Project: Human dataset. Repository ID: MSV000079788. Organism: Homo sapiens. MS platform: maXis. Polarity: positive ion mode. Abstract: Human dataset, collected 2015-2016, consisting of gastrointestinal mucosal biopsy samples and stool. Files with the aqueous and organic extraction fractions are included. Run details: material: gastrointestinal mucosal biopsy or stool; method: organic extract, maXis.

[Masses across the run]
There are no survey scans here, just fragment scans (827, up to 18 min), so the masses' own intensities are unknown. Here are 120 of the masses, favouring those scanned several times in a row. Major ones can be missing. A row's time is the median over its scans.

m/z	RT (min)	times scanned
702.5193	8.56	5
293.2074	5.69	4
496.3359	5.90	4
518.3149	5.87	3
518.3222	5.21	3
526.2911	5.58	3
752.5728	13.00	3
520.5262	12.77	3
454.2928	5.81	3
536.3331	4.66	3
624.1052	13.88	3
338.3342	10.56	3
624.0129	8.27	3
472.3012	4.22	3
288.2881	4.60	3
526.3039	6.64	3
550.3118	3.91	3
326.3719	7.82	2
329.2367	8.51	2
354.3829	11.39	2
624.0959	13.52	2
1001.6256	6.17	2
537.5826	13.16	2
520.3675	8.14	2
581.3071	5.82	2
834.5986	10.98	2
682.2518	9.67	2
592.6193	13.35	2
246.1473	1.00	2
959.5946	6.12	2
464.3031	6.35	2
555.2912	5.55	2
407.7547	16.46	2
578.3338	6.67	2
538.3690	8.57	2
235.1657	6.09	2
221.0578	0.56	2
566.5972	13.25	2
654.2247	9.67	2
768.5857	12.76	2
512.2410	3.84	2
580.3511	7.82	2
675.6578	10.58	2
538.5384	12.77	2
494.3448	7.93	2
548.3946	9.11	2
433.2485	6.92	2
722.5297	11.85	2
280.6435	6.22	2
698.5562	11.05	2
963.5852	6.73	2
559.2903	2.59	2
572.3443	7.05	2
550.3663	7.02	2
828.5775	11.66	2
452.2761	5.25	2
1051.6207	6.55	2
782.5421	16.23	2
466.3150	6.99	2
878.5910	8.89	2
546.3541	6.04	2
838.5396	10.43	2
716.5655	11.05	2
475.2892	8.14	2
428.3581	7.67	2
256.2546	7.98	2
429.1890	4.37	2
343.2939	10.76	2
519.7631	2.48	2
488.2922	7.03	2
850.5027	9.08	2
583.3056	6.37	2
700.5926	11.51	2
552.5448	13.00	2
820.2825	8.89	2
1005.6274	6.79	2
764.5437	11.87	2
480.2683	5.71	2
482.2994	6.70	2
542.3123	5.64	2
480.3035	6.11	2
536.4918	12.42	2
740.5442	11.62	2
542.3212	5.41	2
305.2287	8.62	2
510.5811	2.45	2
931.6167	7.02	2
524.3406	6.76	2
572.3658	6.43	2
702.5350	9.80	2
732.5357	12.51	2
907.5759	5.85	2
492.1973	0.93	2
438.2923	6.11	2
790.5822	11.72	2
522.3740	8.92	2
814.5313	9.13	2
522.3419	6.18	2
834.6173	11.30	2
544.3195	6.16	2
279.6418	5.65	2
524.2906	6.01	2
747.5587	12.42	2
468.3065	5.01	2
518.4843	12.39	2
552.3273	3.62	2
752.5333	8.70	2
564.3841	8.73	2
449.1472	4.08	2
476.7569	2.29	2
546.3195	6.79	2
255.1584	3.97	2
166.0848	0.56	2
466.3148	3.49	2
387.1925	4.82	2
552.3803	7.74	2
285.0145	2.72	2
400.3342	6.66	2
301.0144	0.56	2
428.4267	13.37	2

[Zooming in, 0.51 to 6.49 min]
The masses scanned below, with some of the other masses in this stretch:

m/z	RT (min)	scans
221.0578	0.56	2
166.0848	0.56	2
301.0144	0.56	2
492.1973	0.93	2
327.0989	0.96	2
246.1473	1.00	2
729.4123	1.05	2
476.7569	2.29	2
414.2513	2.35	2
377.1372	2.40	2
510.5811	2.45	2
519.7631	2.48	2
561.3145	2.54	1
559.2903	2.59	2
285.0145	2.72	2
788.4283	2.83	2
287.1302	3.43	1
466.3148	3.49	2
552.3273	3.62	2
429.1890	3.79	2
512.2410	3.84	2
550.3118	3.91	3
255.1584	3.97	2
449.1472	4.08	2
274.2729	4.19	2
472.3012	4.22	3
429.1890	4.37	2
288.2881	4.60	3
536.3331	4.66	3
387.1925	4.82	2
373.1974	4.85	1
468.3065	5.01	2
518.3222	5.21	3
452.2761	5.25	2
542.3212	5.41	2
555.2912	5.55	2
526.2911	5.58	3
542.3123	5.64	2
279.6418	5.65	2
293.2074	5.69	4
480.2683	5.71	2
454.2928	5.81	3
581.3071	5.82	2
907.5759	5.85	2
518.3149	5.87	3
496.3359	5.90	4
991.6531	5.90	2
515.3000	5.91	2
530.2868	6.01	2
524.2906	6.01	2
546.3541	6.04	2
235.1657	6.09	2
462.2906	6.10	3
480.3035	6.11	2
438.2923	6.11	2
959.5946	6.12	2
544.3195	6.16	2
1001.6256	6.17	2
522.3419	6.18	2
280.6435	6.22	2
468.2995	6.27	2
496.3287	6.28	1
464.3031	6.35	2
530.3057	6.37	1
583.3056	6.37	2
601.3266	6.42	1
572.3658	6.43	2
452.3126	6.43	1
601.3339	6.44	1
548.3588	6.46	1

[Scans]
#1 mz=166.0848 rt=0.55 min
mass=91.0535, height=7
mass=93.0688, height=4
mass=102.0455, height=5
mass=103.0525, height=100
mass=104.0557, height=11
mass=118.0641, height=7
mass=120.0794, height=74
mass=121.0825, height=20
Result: Assigned product ions: 120.0794 C8H10N+, 118.0641 C8H8N+, 103.0525 C8H7+, 91.0535 C7H7+. [M+H]+ of C9H11NO2; best candidate, uncertain: Phenylalanine, NC(Cc1ccccc1)C(=O)O.
Ranked candidates for C9H11NO2 [M+H]+: Phenylalanine, NC(Cc1ccccc1)C(=O)O: 66% | none of these: 34%

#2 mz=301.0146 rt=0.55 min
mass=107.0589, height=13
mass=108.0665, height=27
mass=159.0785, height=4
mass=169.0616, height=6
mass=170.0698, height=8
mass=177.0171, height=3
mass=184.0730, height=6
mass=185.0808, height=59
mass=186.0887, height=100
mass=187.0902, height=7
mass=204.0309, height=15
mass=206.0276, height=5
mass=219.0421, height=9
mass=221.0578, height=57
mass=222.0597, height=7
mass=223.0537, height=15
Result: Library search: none. Tentative formulas, best first: C10H10ClN4O3S+ 0.10. Neutral losses: SO3 to 221.0578.

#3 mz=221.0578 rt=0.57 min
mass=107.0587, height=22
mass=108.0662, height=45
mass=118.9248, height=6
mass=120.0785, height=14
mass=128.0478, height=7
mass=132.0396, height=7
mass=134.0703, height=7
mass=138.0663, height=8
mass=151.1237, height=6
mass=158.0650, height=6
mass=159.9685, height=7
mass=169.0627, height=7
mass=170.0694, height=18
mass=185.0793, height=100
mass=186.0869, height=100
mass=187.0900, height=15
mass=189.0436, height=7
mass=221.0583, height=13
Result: Ion formula C10H10ClN4+; adduct and structure open. A better scan would help confirm this. Much of the strong signal is not assigned to this ion.

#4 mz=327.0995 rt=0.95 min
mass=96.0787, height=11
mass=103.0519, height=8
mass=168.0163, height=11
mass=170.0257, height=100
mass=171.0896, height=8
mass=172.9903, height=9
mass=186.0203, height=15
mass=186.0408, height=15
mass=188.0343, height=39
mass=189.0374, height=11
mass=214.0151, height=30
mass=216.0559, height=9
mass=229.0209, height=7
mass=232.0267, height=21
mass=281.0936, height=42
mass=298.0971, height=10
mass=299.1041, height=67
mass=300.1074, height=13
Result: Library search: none. Tentative formulas, best first: C14H19N2O5S+ 0.74. The first would be C14H18N2O5S as [M+H]+. Assuming C14H19N2O5S+: fragment formulas: 299.1041 C13H19N2O4S+, 170.0257 C7H8NO2S+. Neutral losses: CO to 299.1041, CH2O2 to 281.0936.

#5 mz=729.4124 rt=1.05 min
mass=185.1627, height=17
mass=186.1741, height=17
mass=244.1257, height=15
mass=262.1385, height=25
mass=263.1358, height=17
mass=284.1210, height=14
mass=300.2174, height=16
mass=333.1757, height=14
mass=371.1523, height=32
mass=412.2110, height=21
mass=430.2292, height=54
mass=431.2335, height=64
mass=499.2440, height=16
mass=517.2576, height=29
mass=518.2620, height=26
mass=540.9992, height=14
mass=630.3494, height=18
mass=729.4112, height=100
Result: Ion formula probably C32H57N8O11+. A better scan would help confirm this.
Ranked candidates for C32H56N8O11 [M+H]+: CC(C)CC(NC(=O)C(N)C(C)C)C(=O)NC(CO)C(=O)N1CCCC1C(=O)NC(C)C(=O)NC(CC(=O)O)C(=O)NC(CCCCN)C(=O)O: 15% | none of these: 85%

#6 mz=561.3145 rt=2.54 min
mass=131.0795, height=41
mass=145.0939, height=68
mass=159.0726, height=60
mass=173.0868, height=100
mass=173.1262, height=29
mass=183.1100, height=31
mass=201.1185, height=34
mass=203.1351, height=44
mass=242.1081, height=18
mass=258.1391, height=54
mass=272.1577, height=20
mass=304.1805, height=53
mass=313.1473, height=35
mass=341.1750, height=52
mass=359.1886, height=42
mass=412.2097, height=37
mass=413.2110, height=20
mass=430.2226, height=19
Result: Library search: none. No formula scored well. Small ions: 131.0795 C5H11N2O2+.

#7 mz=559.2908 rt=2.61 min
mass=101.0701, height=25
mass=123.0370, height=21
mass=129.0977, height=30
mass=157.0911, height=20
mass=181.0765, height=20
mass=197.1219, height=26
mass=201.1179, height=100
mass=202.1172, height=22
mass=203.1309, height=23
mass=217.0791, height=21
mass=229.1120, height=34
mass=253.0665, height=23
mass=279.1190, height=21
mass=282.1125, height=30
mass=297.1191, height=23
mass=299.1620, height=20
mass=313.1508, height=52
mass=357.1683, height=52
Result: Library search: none. No formula scored well. Small ions: 101.0701 C4H9N2O+.

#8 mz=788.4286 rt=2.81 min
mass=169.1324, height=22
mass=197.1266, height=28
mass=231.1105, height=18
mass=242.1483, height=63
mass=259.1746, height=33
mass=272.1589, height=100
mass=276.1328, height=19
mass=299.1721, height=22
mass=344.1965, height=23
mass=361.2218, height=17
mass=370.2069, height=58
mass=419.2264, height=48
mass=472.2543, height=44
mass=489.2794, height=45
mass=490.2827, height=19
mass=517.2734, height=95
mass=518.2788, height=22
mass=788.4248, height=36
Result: Fragments: 259.1746 C11H23N4O3+, 242.1483 C11H20N3O3+, 197.1266 C10H17N2O2+. Ion formula probably C37H58N9O10+.

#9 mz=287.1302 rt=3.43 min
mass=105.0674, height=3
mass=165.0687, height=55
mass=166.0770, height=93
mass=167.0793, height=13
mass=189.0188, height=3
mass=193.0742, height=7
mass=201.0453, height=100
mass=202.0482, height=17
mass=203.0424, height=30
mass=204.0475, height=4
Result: Assigned product ions: 201.0453 C13H10Cl+, 165.0687 C13H9+. Likely 1-[(4-Chlorophenyl)phenylmethyl]piperazine, Clc1ccc(C(c2ccccc2)N2CCNCC2)cc1 or a close isomer (C17H19ClN2, [M+H]+).
Ranked candidates for C17H19ClN2 [M+H]+: 1-[(4-Chlorophenyl)phenylmethyl]piperazine, Clc1ccc(C(c2ccccc2)N2CCNCC2)cc1: 43% | none of these: 57%

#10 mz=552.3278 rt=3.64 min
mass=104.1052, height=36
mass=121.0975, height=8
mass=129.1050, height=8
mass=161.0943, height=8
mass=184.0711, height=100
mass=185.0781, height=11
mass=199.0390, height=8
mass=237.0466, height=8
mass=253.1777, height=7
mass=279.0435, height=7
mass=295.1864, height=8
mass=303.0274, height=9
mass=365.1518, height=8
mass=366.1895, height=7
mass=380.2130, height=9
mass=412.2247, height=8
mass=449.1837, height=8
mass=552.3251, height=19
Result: Ion formula C26H51NO9P+; adduct and structure open. A better scan would help confirm this.

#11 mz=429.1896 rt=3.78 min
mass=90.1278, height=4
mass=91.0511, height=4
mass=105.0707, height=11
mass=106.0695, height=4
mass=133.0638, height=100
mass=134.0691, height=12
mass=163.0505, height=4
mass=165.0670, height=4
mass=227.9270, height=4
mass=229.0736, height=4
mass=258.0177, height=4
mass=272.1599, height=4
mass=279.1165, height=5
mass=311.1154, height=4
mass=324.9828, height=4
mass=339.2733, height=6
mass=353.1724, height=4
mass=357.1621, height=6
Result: Fragment formulas: 133.0638 C9H9O+, 105.0707 C8H9+. Ion formula probably C24H29O7+.

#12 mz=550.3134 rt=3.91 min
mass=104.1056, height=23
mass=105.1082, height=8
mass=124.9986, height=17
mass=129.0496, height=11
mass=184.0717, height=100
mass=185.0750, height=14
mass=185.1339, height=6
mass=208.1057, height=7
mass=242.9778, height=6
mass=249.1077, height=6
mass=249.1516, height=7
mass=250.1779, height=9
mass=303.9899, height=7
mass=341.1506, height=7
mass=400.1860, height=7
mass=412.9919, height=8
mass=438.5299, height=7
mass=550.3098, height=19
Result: Assigned product ions: 250.1779 C15H24NO2+, 124.9986 C2H6O4P+, 104.1056 C5H14NO+. A weak lead: PC 18:1;O2, C26H50NO10P, [M+H-H2O]+.

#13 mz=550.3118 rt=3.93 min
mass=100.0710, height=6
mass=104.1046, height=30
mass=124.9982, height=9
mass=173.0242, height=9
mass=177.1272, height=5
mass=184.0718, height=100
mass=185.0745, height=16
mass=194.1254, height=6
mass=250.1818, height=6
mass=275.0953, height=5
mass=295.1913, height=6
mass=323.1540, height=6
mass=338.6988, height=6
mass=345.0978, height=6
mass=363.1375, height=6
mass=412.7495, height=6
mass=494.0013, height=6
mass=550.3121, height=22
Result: Fragments: 177.1272 C12H17O+, 124.9982 C2H6O4P+. Ion formula probably C26H49NO9P+.

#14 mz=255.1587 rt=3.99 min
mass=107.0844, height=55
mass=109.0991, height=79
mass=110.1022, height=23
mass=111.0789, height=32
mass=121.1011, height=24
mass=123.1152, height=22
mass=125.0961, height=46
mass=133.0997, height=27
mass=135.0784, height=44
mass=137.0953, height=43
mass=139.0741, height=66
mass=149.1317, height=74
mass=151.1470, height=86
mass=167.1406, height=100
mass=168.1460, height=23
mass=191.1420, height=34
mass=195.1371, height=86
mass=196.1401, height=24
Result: Assigned ions: 195.1371 C12H19O2+, 151.1470 C11H19+, 149.1317 C11H17+. Ion formula C14H23O4+; adduct and structure open.

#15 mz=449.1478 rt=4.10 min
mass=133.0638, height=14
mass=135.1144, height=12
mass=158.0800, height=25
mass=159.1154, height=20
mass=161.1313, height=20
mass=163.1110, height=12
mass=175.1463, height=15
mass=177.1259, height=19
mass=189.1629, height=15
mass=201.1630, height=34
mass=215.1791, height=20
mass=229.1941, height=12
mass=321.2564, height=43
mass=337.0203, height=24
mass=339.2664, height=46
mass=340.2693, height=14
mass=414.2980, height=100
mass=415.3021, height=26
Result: Ion formula probably C19H31O8P2+. A better scan would help confirm this. Much of the strong signal is not assigned to this ion.

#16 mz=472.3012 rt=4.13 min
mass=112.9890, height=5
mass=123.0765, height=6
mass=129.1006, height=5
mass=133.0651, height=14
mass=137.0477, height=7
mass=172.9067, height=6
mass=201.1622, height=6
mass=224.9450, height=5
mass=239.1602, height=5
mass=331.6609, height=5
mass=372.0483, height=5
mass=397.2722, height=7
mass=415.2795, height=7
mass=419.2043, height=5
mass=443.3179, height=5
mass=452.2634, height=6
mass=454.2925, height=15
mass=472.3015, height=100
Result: Ion formula probably C26H43NNaO5+. A better scan would help confirm this.

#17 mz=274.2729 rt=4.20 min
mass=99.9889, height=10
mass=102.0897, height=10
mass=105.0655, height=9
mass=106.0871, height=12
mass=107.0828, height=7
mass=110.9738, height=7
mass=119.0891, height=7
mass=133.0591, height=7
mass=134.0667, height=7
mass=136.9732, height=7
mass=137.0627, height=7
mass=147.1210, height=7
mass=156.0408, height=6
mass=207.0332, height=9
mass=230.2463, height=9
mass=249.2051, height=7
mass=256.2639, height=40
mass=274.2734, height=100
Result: Peaks explained: 256.2639 C16H34NO+, 102.0897 C5H12NO+. Ion formula probably C16H36NO2+.

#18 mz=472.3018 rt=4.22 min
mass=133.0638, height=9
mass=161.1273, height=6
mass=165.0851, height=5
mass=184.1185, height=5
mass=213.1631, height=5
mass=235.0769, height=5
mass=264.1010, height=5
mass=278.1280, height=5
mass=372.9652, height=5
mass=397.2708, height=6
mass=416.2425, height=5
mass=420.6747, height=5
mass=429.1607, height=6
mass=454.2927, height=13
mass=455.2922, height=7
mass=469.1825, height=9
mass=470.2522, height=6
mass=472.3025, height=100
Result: Peaks explained: 454.2927 C26H41NNaO4+, 213.1631 C16H21+, 133.0638 C9H9O+. [M+Na]+ of C26H43NO5; a weak lead is Glycohyodeoxycholic acid, CC(CCC(=O)NCC(=O)O)C1CCC2C3CC(O)C4CC(O)CCC4(C)C3CCC12C or something close to it.

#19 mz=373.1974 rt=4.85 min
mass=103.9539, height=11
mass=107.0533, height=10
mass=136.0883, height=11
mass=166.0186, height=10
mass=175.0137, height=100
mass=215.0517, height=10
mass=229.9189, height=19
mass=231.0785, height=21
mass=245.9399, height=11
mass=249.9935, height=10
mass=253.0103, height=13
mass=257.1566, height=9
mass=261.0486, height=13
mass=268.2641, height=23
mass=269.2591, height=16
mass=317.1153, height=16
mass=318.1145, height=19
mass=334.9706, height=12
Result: Ion formula probably C20H30NaO5+. A better scan would help confirm this. Much of the strong signal is not assigned to this ion.

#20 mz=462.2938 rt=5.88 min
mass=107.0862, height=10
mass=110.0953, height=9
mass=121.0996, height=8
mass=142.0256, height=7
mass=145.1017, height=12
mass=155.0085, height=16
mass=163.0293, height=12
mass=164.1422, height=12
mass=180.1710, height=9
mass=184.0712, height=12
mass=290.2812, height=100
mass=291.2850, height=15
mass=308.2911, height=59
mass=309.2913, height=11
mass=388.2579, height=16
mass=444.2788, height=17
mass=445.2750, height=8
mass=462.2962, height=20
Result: Ion formula probably C23H45NO6P+. A better scan would help confirm this.

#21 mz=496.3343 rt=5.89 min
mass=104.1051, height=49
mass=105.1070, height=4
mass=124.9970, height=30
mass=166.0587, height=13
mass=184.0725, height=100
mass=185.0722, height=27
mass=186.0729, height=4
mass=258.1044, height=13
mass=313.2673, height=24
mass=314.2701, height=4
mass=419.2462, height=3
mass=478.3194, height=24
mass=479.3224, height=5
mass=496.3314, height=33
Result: Ion formula C24H51NO7P+; adduct and structure open. A better scan would help confirm this.

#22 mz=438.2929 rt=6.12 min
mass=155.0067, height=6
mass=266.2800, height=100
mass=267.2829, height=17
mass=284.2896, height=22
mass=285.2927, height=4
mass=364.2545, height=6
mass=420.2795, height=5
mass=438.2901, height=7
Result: Ion formula C21H45NO6P+; adduct and structure open. A better scan would help confirm this.

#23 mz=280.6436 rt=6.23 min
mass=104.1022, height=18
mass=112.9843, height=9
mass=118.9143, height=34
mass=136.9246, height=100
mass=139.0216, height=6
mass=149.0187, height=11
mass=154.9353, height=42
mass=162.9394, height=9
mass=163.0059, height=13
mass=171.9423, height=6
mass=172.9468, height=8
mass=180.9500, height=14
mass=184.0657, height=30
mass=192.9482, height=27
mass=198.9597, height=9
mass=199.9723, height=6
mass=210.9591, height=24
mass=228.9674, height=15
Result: Reads as inorganic or metal-containing ion.

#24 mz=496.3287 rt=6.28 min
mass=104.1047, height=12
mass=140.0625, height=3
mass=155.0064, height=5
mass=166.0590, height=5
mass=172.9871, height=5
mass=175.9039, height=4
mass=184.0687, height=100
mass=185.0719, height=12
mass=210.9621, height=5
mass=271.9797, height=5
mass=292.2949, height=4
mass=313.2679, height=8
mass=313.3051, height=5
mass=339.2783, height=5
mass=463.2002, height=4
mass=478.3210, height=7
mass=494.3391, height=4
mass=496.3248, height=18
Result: Ion formula probably C27H46NO7+. The call may need more than this one scan. Much of the strong signal is not assigned to this ion.

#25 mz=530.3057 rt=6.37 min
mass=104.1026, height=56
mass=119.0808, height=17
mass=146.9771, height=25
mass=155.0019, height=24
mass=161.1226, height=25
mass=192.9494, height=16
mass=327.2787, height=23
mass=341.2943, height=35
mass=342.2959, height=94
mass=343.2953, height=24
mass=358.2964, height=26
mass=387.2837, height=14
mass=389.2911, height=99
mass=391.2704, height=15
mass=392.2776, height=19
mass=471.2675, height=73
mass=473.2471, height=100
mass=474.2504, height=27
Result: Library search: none. No formula scored well.

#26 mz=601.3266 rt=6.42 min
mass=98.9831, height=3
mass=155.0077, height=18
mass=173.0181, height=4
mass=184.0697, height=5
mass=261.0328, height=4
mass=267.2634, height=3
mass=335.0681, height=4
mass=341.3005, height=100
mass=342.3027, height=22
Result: A weak lead: LPI 18:0, C27H53O12P, [M+H]+.

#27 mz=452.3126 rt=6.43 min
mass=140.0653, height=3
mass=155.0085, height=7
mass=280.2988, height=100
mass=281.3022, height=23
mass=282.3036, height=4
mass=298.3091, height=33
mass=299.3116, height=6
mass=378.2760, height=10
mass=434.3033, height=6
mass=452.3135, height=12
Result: Fragment formulas: 298.3091 C19H40NO+, 280.2988 C19H38N+. A weak lead: LPE O-17:1, C22H46NO6P, [M+H]+.

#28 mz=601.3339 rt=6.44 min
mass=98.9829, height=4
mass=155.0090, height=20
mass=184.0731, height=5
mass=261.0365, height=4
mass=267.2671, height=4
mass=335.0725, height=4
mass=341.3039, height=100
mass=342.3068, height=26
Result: Assigned ions: 341.3039 C21H41O3+, 155.0090 C3H8O5P+. A weak lead: LPI 18:0, C27H53O12P, [M+H]+.

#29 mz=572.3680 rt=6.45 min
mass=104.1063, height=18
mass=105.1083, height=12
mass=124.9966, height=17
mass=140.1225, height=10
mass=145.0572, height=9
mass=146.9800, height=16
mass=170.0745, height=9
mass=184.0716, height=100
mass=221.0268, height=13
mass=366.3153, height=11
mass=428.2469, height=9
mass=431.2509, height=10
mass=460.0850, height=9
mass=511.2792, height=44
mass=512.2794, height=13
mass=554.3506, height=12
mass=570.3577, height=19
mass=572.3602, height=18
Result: Assigned product ions: 431.2509 C22H40O6P+, 104.1063 C5H14NO+. Ion C30H55NO7P+, likely [M+H]+ of C30H54NO7P; structure open.

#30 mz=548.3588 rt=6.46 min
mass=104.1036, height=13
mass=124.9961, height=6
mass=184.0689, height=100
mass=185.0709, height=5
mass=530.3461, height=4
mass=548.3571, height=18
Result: Ion formula probably C26H54NNaO7P+. The selected precursor is its M+2 isotope peak.

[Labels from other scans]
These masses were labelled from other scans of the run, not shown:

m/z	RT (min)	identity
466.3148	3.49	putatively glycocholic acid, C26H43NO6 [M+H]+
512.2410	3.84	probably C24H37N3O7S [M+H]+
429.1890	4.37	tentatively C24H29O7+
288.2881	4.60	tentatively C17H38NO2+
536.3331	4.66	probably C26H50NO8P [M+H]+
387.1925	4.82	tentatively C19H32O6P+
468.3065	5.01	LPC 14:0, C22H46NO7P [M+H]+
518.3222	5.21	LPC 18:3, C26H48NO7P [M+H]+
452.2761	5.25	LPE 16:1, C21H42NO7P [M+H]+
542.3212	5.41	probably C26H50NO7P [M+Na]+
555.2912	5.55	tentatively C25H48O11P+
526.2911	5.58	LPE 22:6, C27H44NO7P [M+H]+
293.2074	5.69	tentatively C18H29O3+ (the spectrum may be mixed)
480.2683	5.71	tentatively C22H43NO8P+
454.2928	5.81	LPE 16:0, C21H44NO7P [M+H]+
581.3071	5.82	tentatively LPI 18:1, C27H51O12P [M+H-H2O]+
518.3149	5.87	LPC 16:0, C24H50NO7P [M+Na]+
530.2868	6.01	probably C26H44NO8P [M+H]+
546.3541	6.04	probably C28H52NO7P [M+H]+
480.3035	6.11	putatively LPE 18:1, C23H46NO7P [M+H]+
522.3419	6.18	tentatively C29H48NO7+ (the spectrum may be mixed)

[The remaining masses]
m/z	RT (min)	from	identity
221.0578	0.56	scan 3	probably C10H10ClN4+ (the spectrum may be mixed)
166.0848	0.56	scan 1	tentatively Phenylalanine, C9H11NO2 [M+H]+
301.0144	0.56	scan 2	unassigned
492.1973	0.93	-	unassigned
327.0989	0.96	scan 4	unassigned
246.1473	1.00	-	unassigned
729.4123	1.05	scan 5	tentatively C32H57N8O11+
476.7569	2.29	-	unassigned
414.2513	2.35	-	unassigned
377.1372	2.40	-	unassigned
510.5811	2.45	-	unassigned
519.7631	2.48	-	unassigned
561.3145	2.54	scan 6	unassigned
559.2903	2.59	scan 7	unassigned
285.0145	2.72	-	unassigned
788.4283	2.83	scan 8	tentatively C37H58N9O10+
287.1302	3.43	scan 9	likely 1-[(4-Chlorophenyl)phenylmethyl]piperazine or an isomer, C17H19ClN2 [M+H]+
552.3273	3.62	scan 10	probably C26H51NO9P+
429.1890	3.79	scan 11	tentatively C24H29O7+
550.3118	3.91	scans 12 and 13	tentatively PC 18:1;O2, C26H50NO10P [M+H-H2O]+
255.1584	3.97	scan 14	C14H23O4+
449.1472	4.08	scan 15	tentatively C19H31O8P2+ (the spectrum may be mixed)
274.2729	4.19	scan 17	tentatively C16H36NO2+
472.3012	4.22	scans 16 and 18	tentatively Glycohyodeoxycholic acid or an isomer, C26H43NO5 [M+Na]+
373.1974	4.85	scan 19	tentatively C20H30NaO5+ (the spectrum may be mixed)
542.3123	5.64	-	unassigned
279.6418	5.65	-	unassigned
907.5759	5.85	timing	probably [2M+H]+ of the molecule that gives 454.2928 (LPE 16:0)
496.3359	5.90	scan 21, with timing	probably [M+H]+ of the molecule that gives 518.3149 (LPC 16:0)
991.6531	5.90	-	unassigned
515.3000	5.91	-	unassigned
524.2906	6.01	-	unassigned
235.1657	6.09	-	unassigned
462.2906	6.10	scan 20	tentatively C23H45NO6P+
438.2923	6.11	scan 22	probably C21H45NO6P+
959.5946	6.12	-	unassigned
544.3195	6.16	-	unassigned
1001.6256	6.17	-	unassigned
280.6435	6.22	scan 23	probably an inorganic or metal-containing ion
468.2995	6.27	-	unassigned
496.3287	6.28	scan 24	tentatively C27H46NO7+ (the spectrum may be mixed)
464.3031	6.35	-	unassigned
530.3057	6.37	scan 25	unassigned
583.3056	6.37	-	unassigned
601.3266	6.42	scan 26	tentatively LPI 18:0, C27H53O12P [M+H]+
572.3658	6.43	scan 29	probably C30H54NO7P [M+H]+
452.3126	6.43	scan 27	tentatively LPE O-17:1, C22H46NO6P [M+H]+
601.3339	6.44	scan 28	tentatively LPI 18:0, C27H53O12P [M+H]+
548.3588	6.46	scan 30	perhaps an isotope peak of C26H54NNaO7P+

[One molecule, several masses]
- At 5.81 min, 2 masses probably come from one molecule, LPE 16:0 (C21H44NO7P): 454.2928 [M+H]+ and 907.5759 [2M+H]+.
- At 5.87 min, 2 masses probably come from one molecule, LPC 16:0 (C24H50NO7P): 518.3149 [M+Na]+ and 496.3359 [M+H]+.